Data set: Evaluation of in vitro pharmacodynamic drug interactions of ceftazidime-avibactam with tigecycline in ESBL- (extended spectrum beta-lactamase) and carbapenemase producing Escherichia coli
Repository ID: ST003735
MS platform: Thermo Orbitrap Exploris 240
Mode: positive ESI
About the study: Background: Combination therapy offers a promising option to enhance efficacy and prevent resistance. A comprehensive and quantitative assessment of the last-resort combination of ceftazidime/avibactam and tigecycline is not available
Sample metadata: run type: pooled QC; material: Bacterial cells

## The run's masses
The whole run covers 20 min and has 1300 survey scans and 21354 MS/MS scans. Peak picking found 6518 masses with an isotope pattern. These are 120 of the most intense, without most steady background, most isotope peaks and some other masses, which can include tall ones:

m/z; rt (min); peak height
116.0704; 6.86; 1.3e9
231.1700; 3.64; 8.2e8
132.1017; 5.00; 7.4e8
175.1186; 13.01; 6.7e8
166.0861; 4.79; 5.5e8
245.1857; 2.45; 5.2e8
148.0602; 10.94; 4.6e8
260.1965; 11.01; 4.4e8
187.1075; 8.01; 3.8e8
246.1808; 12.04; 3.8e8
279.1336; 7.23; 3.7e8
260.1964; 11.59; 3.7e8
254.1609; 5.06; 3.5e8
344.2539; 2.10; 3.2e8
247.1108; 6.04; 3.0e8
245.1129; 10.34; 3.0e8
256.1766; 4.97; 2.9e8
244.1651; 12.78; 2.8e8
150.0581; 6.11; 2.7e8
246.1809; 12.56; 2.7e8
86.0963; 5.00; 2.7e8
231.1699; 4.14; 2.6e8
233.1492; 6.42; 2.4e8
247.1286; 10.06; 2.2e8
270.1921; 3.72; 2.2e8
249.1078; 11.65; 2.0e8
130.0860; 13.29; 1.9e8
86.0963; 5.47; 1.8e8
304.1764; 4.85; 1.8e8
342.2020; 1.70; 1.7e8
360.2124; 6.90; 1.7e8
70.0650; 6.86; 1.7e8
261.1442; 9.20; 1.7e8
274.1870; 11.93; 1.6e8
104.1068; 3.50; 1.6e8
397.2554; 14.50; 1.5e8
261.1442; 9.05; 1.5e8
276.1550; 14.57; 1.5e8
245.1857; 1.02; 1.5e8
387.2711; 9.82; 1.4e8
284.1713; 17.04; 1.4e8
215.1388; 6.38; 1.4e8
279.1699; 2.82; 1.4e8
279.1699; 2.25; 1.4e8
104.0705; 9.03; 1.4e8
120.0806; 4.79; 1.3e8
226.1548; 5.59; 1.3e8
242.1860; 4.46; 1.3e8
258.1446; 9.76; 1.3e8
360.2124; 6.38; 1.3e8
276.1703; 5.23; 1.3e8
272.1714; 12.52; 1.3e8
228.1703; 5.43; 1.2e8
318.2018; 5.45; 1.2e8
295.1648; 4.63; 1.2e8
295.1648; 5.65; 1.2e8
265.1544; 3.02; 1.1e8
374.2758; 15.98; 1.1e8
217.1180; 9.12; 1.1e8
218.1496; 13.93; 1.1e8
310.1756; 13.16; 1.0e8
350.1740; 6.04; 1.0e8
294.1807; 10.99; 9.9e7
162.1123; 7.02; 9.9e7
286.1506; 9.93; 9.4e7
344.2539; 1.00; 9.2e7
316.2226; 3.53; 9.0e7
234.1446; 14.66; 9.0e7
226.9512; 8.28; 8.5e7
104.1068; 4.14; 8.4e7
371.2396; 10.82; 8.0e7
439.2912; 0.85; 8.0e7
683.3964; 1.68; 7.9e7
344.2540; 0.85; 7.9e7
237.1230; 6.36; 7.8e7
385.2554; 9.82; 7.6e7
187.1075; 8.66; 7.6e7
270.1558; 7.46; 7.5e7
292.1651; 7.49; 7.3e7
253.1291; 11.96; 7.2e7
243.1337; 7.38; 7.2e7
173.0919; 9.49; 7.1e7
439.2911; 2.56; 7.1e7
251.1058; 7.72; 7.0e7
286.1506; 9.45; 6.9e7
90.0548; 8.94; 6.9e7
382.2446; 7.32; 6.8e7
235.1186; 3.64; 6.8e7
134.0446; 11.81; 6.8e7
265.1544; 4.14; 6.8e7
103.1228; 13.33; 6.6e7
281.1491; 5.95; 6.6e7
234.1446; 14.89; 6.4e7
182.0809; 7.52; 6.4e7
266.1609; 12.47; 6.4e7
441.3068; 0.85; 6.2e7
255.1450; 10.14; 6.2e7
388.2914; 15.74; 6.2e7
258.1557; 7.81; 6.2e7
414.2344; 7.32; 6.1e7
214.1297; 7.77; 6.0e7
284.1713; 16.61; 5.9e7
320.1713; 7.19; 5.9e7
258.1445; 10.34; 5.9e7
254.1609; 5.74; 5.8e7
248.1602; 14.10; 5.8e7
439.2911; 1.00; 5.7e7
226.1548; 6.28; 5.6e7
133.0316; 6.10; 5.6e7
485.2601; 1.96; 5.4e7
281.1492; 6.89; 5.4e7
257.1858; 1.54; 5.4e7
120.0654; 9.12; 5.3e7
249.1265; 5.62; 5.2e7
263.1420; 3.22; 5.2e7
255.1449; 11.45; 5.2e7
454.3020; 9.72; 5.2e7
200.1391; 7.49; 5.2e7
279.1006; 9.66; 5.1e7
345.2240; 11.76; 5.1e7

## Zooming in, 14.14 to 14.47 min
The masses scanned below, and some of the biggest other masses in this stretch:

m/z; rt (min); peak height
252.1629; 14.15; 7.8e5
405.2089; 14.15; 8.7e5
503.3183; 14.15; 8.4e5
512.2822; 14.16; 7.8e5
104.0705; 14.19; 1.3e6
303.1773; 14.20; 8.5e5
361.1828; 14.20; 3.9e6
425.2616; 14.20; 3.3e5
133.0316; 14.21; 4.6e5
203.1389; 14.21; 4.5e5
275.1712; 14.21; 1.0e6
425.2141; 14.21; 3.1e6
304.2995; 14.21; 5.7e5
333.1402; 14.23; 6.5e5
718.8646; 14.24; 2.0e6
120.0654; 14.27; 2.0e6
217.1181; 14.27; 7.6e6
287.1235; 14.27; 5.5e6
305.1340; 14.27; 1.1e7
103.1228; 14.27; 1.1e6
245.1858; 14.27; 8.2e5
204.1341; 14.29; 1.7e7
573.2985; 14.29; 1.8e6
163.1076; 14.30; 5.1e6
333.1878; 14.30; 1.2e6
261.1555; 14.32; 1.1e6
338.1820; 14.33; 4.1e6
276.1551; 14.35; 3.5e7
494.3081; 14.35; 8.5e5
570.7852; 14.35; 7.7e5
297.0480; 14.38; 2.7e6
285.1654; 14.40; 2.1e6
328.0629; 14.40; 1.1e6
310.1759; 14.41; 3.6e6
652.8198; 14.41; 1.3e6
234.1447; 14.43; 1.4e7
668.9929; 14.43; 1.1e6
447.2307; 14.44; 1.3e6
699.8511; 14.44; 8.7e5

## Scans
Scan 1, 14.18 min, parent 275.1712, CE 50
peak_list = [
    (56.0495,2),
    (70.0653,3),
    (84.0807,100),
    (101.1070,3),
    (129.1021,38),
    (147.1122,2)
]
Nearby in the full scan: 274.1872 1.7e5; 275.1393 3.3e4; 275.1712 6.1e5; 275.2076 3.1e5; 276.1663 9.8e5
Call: Tentatively Lys-Gln, NCCCCC(N)C(=O)NC(CCC(N)=O)C(=O)O or a related isomer (C11H22N4O4, [M+H]+).
Peak assignments: 84.0807 C5H10N+; 129.1021 C6H13N2O+

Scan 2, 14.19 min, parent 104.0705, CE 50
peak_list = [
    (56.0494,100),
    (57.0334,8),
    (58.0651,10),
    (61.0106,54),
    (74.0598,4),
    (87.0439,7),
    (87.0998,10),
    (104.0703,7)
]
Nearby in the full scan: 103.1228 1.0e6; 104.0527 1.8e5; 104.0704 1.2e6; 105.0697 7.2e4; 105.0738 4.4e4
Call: Likely formula C4H9NO2 ([M+H]+, ion C4H10NO2+).
Peak assignments: 56.0494 C3H6N+ loss of CH4O2; 57.0334 C3H5O+ loss of CH5NO; 58.0651 C3H8N+ loss of CH2O2; 87.0439 C4H7O2+ loss of NH3; 104.0703 precursor
Structure candidates for C4H9NO2 [M+H]+, most likely first: 11% (3-aminooxetan-3-yl)methanol, NC1(CO)COC1; 89% other

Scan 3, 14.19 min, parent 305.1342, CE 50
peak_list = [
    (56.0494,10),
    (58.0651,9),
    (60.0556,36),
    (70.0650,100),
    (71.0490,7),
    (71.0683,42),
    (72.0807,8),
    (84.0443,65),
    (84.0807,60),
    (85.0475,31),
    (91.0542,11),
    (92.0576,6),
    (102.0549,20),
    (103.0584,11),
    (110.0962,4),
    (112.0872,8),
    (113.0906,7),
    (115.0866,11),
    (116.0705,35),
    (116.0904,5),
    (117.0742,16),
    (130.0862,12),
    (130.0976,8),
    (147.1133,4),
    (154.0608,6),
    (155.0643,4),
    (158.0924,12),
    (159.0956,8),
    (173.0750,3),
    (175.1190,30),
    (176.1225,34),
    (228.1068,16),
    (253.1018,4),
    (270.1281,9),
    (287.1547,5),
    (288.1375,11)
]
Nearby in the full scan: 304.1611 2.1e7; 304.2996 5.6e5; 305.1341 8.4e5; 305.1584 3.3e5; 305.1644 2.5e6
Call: Best ion formula, uncertain: C12H21N2O7+. The spectrum may be mixed.
Peak assignments: 56.0494 C3H6N+; 58.0651 C3H8N+; 70.0650 C4H8N+; 71.0490 C4H7O+; 72.0807 C4H10N+; 84.0443 C4H6NO+; 84.0807 C5H10N+; 91.0542 C7H7+; 102.0549 C4H8NO2+; 115.0866 C5H11N2O+; 116.0705 C5H10NO2+; 130.0862 C6H12NO2+; 147.1133 C6H15N2O2+; 228.1068 C7H18NO7+ loss of C5H3N; 253.1018 C8H17N2O7+ loss of C4H4

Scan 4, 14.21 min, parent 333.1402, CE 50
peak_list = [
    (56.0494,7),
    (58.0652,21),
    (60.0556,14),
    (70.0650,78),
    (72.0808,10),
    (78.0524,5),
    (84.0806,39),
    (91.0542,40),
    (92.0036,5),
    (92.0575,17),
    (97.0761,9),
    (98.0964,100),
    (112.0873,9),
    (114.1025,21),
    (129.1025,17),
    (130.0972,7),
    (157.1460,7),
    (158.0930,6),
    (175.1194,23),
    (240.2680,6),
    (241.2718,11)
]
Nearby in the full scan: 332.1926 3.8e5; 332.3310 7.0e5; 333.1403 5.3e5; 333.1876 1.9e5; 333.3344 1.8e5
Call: Formula candidates: C12H21N4O7+, score 0.88. The first would be C12H20N4O7 as [M+H]+. If C12H21N4O7+: fragment formulas: 175.1194 C6H15N4O2+, 158.0930 C6H12N3O2+, 130.0972 C5H12N3O+, 129.1025 C6H13N2O+, 114.1025 C5H12N3+, 112.0873 C5H10N3+, 98.0964 C6H12N+, 97.0761 C5H9N2+, 91.0542 C7H7+, 84.0806 C5H10N+, 72.0808 C4H10N+, 70.0650 C4H8N+, 58.0652 C3H8N+, 56.0494 C3H6N+.

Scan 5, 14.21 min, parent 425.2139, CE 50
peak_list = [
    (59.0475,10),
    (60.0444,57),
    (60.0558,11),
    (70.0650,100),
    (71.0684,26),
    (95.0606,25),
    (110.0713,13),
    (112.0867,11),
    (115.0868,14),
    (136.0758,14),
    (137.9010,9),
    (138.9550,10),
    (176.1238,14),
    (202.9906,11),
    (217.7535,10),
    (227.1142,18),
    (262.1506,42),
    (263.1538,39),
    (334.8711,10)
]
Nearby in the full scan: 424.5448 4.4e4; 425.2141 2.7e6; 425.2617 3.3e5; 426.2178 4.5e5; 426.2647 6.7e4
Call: Tentatively Ser-Arg-Tyr, NC(N)=NCCCC(NC(=O)C(N)CO)C(=O)NC(Cc1ccc(O)cc1)C(=O)O or a related isomer (C18H28N6O6, [M+H]+). Likely class: Polypeptides.
Peak assignments: 60.0444 C2H6NO+; 70.0650 C4H8N+; 95.0606 C5H7N2+; 110.0713 C5H8N3+; 112.0867 C5H10N3+; 115.0868 C5H11N2O+; 136.0758 C8H10NO+; 227.1142 C9H15N4O3+; 262.1506 C9H20N5O4+
Structure candidates for C18H28N6O6 [M+H]+, most likely first: 41% Ser-Arg-Tyr, NC(N)=NCCCC(NC(=O)C(N)CO)C(=O)NC(Cc1ccc(O)cc1)C(=O)O; 59% other

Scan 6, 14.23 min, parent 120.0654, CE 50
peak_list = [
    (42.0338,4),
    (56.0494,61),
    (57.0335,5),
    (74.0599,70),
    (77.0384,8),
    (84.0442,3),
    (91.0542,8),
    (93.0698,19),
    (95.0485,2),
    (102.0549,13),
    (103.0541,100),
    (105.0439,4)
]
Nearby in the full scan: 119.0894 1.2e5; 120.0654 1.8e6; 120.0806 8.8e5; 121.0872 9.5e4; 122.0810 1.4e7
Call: The ion is C4H10NO3+. Likely class: Carboxylic acids and derivatives.
Peak assignments: 56.0494 C3H6N+ loss of CH2O2 + H2O; 57.0335 C3H5O+ loss of CH5NO2; 74.0599 C3H8NO+ loss of CH2O2; 102.0549 C4H8NO2+ loss of H2O

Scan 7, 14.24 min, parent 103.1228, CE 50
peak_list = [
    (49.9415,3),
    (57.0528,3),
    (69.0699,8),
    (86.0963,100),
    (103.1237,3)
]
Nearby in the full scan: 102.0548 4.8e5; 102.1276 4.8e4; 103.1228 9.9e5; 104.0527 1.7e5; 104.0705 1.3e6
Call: Likely formula C5H14N2 ([M+H]+, ion C5H15N2+). Likely class: Organonitrogen compounds.
Peak assignments: 86.0963 C5H12N+ loss of NH3; 103.1237 precursor
Structure candidates for C5H14N2 [M+H]+, most likely first: 8% Cadaverine, NCCCCCN; 4% Dimethylaminopropylamine, CN(C)CCCN; 4% N-Isopropylethylenediamine, CC(C)NCCN; 3% N'-methyl-N'-propan-2-ylmethanediamine, CC(C)N(C)CN; 81% other

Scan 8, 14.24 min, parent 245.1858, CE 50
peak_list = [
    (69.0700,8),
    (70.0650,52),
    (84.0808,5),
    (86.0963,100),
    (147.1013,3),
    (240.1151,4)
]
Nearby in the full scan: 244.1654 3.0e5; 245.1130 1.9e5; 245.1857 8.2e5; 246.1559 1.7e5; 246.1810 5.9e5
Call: Tentatively H-Leu-Ile-OH, CCC(C)C(NC(=O)C(N)CC(C)C)C(=O)O or a related isomer (C12H24N2O3, [M+H]+).
Peak assignments: 69.0700 C5H9+; 70.0650 C4H8N+; 84.0808 C5H10N+; 86.0963 C5H12N+

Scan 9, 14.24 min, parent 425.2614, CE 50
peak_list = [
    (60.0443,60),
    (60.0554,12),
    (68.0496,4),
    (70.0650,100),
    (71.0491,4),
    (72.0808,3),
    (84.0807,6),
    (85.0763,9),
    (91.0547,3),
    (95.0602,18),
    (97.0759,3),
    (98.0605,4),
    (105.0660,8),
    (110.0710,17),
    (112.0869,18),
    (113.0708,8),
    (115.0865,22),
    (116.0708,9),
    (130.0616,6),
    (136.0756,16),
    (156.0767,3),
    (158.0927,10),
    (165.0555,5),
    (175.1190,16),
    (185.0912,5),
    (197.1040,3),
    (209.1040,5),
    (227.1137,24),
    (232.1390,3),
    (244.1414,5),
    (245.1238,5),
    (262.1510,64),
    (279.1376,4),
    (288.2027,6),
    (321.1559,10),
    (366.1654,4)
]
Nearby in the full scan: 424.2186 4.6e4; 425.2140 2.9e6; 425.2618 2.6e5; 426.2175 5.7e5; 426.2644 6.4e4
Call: Tentatively CCC(C)C(NC(=O)C(N)CCCN=C(N)N)C(=O)NC(Cc1cnc[nH]1)C(=O)O or a related isomer (C18H32N8O4, [M+H]+). A better scan would help confirm this. The spectrum may be mixed.
Peak assignments: 60.0443 C2H6NO+; 68.0496 C4H6N+; 70.0650 C4H8N+; 71.0491 C4H7O+; 84.0807 C5H10N+; 85.0763 C4H9N2+; 95.0602 C5H7N2+; 98.0605 C5H8NO+; 105.0660 C3H9N2O2+; 110.0710 C5H8N3+; 112.0869 C5H10N3+; 113.0708 C5H9N2O+; 115.0865 C5H11N2O+; 116.0708 C5H10NO2+; 130.0616 C4H8N3O2+; 136.0756 C8H10NO+; 158.0927 C6H12N3O2+; 175.1190 C6H15N4O2+; 185.0912 C8H13N2O3+; 209.1040 C9H13N4O2+; 227.1137 C9H15N4O3+; 245.1238 C9H17N4O4+; 262.1510 C9H20N5O4+; 288.2027 C12H26N5O3+; 321.1559 C15H21N4O4+

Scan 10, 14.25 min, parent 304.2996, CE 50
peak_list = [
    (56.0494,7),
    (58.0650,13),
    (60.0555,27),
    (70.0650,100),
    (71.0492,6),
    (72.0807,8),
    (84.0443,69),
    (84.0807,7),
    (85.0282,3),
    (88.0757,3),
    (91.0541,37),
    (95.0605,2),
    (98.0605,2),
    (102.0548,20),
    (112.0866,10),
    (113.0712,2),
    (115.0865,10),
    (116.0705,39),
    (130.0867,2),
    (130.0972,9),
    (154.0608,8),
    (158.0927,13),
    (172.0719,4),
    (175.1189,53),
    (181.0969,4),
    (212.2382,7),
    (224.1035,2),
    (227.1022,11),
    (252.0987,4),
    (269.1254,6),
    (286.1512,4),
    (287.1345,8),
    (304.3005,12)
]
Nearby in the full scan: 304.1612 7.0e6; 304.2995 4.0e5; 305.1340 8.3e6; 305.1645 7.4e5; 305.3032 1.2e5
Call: Tentatively Benzododecinium, CCCCCCCCCCCC[N+](C)(C)Cc1ccccc1 or a related isomer (C21H38N, [M]+). Some main peaks are unassigned, so the spectrum may be mixed. The spectrum may be mixed.

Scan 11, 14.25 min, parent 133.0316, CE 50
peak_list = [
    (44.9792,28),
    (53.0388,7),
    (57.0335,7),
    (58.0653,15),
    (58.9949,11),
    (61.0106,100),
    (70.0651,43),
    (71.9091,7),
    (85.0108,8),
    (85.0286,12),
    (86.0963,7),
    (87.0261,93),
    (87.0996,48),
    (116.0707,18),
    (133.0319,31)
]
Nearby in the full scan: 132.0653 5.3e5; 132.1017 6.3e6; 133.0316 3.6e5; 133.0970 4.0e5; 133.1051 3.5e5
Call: Losses from the precursor: CH2O2 to 87.0261. Low-mass fragments fit 85.0286 C4H5O2+, 57.0335 C3H5O+, 53.0388 C4H5+. The spectrum may be mixed.

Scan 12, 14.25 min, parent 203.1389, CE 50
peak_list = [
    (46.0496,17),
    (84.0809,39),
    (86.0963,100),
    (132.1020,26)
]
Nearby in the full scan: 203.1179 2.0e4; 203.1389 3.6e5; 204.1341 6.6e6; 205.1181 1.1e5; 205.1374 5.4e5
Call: Likely formula C9H18N2O3 ([M+H]+, ion C9H19N2O3+).
Peak assignments: 84.0809 C5H10N+; 86.0963 C5H12N+; 132.1020 C6H14NO2+ loss of C3H5NO

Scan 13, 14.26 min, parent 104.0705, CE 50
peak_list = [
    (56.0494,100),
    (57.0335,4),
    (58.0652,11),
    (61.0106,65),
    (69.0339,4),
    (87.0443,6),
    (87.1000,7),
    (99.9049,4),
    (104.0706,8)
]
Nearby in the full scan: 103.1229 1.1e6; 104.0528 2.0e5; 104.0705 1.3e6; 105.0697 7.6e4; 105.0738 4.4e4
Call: Likely formula C4H9NO2 ([M+H]+, ion C4H10NO2+).
Peak assignments: 56.0494 C3H6N+ loss of CH4O2; 58.0652 C3H8N+ loss of CH2O2; 87.0443 C4H7O2+ loss of NH3; 104.0706 precursor
Structure candidates for C4H9NO2 [M+H]+, most likely first: 11% (3-aminooxetan-3-yl)methanol, NC1(CO)COC1; 89% other

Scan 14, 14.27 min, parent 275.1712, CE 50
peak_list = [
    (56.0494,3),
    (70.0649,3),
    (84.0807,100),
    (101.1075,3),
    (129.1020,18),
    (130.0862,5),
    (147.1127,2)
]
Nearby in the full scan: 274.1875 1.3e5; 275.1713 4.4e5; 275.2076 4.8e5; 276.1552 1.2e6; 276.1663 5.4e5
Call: Tentatively Lys-Gln, NCCCCC(N)C(=O)NC(CCC(N)=O)C(=O)O or a related isomer (C11H22N4O4, [M+H]+). The spectrum may be mixed.
Peak assignments: 84.0807 C5H10N+; 129.1020 C6H13N2O+; 130.0862 C6H12NO2+

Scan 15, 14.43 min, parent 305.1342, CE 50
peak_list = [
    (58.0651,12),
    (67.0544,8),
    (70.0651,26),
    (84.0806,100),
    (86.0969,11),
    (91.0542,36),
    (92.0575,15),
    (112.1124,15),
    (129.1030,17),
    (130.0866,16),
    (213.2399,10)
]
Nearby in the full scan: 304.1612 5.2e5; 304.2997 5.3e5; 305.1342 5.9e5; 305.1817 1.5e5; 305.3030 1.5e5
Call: Best ion formula, uncertain: C12H21N2O7+.
Peak assignments: 58.0651 C3H8N+; 67.0544 C5H7+; 70.0651 C4H8N+; 84.0806 C5H10N+; 86.0969 C5H12N+; 91.0542 C7H7+; 112.1124 C7H14N+; 129.1030 C6H13N2O+; 130.0866 C6H12NO2+
Structure candidates, most likely first: 13% NCCCCC(N)C(=O)OC1OC(C(=O)O)C(O)C(O)C1O as [M+H-H2O]+ (in silico); 7% NCCCCC(N)C(=O)OC1=C(O)C(=O)OC1C(O)CO as [M+H]+; 6% NCCCCC(N)C(=O)OCC(O)C1OC(=O)C(O)=C1O as [M+H]+; 4% NCCCCC(N)C(=O)OC1=C(O)C(C(O)CO)OC1=O as [M+H]+; 70% other

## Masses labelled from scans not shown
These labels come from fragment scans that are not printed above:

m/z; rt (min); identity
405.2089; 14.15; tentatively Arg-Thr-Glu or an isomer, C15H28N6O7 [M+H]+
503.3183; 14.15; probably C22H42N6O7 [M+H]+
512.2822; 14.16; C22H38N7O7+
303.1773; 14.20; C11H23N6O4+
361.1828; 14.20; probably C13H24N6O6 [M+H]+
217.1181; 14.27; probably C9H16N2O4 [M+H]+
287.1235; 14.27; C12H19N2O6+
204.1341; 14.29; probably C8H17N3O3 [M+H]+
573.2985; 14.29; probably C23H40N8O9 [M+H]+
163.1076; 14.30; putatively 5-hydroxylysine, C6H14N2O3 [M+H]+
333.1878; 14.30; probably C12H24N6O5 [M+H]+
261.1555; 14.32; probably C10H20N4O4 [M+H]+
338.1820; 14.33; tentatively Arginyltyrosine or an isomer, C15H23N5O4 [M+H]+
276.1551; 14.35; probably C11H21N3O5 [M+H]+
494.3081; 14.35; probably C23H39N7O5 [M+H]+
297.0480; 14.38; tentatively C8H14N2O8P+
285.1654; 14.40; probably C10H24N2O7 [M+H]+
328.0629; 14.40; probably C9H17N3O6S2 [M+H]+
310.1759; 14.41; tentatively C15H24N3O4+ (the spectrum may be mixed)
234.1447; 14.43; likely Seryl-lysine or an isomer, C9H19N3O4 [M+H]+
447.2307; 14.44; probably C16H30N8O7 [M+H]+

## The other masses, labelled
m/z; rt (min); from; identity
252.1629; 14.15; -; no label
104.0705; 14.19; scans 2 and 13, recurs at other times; probably C4H9NO2 [M+H]+ (perhaps background, or a peak's tail)
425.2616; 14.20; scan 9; tentatively CCC(C)C(NC(=O)C(N)CCCN=C(N)N)C(=O)NC(Cc1cnc[nH]1)C(=O)O or an isomer, C18H32N8O4 [M+H]+ (the spectrum may be mixed)
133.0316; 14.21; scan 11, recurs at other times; no label (perhaps background, or a peak's tail)
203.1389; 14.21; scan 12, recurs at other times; probably C9H18N2O3 [M+H]+ (perhaps background, or a peak's tail)
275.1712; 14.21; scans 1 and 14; tentatively Lys-Gln or an isomer, C11H22N4O4 [M+H]+
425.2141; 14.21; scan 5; tentatively Ser-Arg-Tyr or an isomer, C18H28N6O6 [M+H]+
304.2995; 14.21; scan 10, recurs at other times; tentatively Benzododecinium or an isomer, C21H38N [M]+ (the spectrum may be mixed), usually a lab contaminant (perhaps background, or a peak's tail)
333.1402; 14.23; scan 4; no label
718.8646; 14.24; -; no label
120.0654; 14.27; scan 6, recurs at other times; C4H10NO3+ (perhaps background, or a peak's tail)
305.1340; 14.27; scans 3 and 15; tentatively C12H21N2O7+ (the spectrum may be mixed)
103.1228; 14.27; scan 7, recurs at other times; probably C5H14N2 [M+H]+ (perhaps background, or a peak's tail)
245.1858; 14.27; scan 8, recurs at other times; tentatively H-Leu-Ile-OH or an isomer, C12H24N2O3 [M+H]+ (perhaps background, or a peak's tail)
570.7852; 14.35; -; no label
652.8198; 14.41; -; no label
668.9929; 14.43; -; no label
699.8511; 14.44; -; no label